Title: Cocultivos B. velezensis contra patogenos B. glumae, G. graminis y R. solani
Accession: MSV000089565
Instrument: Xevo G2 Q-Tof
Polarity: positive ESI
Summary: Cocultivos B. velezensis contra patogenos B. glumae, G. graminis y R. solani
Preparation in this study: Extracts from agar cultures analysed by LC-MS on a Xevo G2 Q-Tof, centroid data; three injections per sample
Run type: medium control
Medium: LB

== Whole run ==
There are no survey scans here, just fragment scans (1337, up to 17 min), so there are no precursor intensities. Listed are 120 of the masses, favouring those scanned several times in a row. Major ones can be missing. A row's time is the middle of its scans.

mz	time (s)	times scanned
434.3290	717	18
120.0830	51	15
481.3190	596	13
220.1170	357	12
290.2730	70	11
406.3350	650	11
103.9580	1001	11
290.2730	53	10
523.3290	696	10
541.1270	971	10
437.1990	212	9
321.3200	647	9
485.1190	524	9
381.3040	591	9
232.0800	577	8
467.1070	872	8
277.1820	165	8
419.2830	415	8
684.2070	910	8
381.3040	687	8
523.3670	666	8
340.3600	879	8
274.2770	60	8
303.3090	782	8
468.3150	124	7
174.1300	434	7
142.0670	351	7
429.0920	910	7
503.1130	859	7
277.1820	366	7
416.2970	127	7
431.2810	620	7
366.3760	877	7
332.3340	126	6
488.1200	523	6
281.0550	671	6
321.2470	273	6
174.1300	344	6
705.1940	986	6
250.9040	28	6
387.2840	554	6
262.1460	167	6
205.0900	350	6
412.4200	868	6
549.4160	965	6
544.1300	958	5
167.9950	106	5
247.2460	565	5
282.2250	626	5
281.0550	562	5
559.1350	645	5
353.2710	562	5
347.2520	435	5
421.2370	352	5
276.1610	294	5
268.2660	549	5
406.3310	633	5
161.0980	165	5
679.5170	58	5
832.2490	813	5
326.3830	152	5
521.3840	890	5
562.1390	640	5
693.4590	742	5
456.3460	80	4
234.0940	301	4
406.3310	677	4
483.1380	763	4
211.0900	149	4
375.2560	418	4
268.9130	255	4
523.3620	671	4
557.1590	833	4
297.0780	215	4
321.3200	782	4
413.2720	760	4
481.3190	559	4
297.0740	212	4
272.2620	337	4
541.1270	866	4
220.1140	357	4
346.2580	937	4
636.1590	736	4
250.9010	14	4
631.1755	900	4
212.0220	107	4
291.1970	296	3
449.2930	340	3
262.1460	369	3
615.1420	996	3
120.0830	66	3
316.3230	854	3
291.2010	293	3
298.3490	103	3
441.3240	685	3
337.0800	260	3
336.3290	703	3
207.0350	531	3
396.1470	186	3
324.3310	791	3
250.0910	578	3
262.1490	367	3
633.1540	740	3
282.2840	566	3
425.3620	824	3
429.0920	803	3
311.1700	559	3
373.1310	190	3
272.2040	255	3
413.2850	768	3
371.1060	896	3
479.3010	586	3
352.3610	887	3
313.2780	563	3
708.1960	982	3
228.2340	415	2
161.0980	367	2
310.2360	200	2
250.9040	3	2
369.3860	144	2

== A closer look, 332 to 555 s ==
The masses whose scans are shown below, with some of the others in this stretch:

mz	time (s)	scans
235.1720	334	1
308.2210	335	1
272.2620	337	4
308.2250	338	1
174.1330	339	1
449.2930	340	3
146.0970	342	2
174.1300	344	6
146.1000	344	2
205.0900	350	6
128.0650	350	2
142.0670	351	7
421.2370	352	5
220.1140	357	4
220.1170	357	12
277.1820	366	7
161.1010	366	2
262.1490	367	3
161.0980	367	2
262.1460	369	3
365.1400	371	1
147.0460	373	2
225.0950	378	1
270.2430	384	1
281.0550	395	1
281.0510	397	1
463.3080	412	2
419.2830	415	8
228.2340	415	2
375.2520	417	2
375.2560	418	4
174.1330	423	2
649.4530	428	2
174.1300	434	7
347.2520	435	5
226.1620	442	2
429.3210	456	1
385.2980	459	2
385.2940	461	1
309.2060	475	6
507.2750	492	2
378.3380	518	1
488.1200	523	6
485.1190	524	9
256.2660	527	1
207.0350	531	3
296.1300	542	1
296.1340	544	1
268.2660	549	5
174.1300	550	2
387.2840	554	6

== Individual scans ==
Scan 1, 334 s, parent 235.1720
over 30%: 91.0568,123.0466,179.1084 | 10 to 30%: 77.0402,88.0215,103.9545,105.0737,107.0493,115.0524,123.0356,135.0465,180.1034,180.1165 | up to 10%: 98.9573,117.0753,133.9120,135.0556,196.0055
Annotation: Tentative composition C15H23O2+. Much of the strong signal is not assigned to this ion.

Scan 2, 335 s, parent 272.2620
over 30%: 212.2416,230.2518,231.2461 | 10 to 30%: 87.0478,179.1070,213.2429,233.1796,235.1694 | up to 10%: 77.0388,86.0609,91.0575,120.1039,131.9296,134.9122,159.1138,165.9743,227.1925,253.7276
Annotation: Tentative composition C16H34NO2+. A better scan would help confirm this. Much of the strong signal is not assigned to this ion.

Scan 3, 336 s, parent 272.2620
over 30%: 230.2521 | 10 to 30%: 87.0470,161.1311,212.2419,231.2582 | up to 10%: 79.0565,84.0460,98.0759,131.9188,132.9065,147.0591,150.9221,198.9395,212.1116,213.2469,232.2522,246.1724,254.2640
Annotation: Ion formula C16H34NO2+; adduct and structure open. A better scan would help confirm this. Much of the strong signal is not assigned to this ion.

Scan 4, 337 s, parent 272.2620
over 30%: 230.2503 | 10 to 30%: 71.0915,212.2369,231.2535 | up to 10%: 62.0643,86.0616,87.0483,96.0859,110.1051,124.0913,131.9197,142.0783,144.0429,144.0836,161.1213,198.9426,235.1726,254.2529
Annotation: Tentative composition C16H34NO2+. A better scan would help confirm this. Confidence 0.77.
Peak assignments: 86.0616 C4H8NO+; 230.2503 C14H32NO+ loss of C2H2O

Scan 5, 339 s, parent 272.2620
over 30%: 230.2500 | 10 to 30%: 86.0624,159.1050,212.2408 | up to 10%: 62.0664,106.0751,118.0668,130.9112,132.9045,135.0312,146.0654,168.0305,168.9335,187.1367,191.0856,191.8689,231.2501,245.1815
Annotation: Tentatively N-dodecyl-N-(2-hydroxyethyl)acetamide, CCCCCCCCCCCCN(CCO)C(C)=O or a related isomer (C16H33NO2, [M+H]+). A better scan would help confirm this. Confidence 0.57.
Peak assignments: 230.2500 C14H32NO+ loss of C2H2O

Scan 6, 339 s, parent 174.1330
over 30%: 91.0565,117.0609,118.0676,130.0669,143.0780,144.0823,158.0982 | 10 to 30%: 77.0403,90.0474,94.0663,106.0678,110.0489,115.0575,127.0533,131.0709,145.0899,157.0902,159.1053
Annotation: No annotation.

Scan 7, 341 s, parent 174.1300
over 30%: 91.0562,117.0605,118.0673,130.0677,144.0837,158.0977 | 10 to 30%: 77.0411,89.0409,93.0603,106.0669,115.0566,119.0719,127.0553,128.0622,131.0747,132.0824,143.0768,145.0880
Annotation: Tentative composition C12H16N+. A better scan would help confirm this. Much of the strong signal is not assigned to this ion.

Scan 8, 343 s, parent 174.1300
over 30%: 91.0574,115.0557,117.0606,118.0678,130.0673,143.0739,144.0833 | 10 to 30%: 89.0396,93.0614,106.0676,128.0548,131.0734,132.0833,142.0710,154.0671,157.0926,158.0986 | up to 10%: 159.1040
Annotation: Likely formula C12H15N ([M+H]+, ion C12H16N+). Much of the strong signal is not assigned to this ion.

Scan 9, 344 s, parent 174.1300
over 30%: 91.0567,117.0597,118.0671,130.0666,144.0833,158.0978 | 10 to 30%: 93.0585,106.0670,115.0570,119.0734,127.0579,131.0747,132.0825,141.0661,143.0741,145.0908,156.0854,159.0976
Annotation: Tentative composition C12H16N+. A better scan would help confirm this. Much of the strong signal is not assigned to this ion.

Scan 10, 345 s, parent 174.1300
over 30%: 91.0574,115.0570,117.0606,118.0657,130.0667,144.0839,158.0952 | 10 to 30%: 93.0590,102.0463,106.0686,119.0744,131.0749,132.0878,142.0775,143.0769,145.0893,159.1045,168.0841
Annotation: Tentative composition C12H16N+. A better scan would help confirm this. Much of the strong signal is not assigned to this ion.

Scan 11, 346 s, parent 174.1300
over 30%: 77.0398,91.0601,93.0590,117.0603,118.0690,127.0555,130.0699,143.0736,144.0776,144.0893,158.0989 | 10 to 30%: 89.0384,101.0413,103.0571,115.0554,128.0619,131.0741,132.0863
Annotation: Tentative composition C12H16N+. A better scan would help confirm this. Much of the strong signal is not assigned to this ion.

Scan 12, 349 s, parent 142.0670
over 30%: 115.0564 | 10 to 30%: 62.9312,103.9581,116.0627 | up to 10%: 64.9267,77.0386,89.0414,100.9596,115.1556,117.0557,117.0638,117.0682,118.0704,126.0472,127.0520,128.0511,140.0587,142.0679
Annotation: Tentative composition C10H8N+. The call may need more than this one scan. Much of the strong signal is not assigned to this ion.

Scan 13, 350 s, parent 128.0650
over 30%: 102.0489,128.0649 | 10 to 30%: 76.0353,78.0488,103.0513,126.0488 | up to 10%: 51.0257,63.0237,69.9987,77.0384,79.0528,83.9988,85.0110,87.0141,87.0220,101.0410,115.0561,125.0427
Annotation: Unknown.

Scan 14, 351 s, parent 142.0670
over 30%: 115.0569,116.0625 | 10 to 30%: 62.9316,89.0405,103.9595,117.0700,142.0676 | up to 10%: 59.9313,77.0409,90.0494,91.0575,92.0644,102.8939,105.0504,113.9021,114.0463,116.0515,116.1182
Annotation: Tentative composition C10H8N+. The call may need more than this one scan. Much of the strong signal is not assigned to this ion.

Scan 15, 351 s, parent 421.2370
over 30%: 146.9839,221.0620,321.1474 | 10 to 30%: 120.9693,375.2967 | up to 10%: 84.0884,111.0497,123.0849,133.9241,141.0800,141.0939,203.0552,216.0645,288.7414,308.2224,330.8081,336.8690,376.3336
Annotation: Ion formula C18H39NaO7P+; adduct and structure open. A better scan would help confirm this.

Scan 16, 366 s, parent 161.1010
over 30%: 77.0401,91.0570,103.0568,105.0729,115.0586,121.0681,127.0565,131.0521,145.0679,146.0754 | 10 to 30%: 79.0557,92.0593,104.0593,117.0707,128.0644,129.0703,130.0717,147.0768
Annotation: Neutral losses: C2H6O to 115.0586.

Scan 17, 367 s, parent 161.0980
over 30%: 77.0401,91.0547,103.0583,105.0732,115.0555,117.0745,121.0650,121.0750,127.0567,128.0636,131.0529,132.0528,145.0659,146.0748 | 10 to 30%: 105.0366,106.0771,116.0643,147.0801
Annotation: Neutral losses: C2H6O to 115.0555. Low-mass fragments fit 115.0555 C9H7+, 91.0547 C7H7+. Commonly read as 91.0547 (benzyl or tropylium), though other structures fit.

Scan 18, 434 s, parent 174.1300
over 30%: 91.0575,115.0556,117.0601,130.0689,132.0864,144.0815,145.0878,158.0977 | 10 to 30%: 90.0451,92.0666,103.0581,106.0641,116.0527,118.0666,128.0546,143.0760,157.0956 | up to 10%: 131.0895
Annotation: Neutral losses: C4H8 to 118.0666, C3H9N to 115.0556. Low-mass fragments fit 158.0977 C11H12N+, 144.0815 C10H10N+, 118.0666 C8H8N+, 115.0556 C9H7+.

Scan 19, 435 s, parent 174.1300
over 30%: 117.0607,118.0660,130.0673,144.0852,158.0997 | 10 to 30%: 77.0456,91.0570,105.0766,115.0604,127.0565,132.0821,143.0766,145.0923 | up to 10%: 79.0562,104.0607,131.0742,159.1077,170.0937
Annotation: Neutral losses: C3H6 to 132.0821, C4H8 to 118.0660. Low-mass fragments fit 132.0821 C9H10N+, 118.0660 C8H8N+.

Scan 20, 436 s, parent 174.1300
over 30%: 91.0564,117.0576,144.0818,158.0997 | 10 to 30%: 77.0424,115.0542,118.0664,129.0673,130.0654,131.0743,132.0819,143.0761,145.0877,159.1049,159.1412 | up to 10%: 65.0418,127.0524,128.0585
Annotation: Neutral losses: C3H6 to 132.0819, C4H8 to 118.0664. Low-mass fragments fit 144.0818 C10H10N+, 132.0819 C9H10N+, 118.0664 C8H8N+.

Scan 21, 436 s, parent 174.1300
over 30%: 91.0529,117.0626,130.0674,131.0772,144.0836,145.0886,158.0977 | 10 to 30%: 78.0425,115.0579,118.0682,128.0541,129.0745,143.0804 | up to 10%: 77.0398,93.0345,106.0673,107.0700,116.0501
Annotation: Low-mass fragments fit 158.0977 C11H12N+, 116.0501 C8H6N+, 77.0398 C6H5+.

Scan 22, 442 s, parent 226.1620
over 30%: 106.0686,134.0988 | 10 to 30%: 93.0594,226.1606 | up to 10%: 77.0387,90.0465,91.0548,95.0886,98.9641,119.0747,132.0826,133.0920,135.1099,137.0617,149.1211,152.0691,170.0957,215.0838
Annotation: Tentative composition C16H20N+. The call may need more than this one scan. Much of the strong signal is not assigned to this ion.

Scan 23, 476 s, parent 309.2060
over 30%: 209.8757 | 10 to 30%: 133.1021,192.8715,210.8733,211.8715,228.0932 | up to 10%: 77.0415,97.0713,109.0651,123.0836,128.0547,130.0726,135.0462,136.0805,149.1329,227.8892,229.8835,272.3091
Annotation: Low-mass fragments fit 149.1329 C11H17+, 133.1021 C10H13+.

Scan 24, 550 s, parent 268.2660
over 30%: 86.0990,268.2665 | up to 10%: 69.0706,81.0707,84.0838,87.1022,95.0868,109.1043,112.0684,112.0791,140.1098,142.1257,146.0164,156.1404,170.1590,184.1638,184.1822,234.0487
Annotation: Ion formula C17H34NO+; adduct and structure open.

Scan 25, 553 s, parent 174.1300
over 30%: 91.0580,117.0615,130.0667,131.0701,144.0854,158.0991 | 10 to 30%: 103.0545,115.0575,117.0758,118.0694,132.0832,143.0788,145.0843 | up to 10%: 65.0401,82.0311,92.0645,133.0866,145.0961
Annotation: Neutral losses: C3H6 to 132.0832. Low-mass fragments fit 130.0667 C9H8N+. Commonly read as 130.0667 (indole methylene), though other structures fit.

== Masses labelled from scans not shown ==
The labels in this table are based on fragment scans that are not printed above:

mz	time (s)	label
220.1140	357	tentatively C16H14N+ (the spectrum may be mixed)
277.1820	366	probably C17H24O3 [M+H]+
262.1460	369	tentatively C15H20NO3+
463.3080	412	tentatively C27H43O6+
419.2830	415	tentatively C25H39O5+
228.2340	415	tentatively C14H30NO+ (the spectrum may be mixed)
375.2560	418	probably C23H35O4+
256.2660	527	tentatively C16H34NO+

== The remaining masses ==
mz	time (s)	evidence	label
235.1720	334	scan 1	tentatively C15H23O2+ (the spectrum may be mixed)
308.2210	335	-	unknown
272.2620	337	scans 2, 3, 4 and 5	tentatively N-dodecyl-N-(2-hydroxyethyl)acetamide or an isomer, C16H33NO2 [M+H]+, usually a lab contaminant
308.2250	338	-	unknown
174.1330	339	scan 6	unknown
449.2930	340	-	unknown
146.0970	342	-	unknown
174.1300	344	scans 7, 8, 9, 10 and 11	probably C12H15N [M+H]+ (the spectrum may be mixed)
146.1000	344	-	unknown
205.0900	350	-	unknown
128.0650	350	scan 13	unknown
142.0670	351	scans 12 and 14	tentatively C10H8N+ (the spectrum may be mixed)
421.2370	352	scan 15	probably C18H39NaO7P+
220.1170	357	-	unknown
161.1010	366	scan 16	unknown
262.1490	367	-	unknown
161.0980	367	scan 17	unknown
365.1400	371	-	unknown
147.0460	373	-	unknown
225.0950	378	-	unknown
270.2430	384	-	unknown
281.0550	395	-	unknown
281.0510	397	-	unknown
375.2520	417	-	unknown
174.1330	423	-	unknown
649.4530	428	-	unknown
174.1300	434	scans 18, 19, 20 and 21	unknown
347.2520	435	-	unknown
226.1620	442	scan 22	tentatively C16H20N+ (the spectrum may be mixed)
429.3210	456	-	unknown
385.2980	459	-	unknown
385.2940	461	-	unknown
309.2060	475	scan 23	unknown
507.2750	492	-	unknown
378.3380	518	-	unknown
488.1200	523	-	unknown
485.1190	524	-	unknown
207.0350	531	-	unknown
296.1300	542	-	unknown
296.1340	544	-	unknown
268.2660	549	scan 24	probably C17H34NO+
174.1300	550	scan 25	unknown
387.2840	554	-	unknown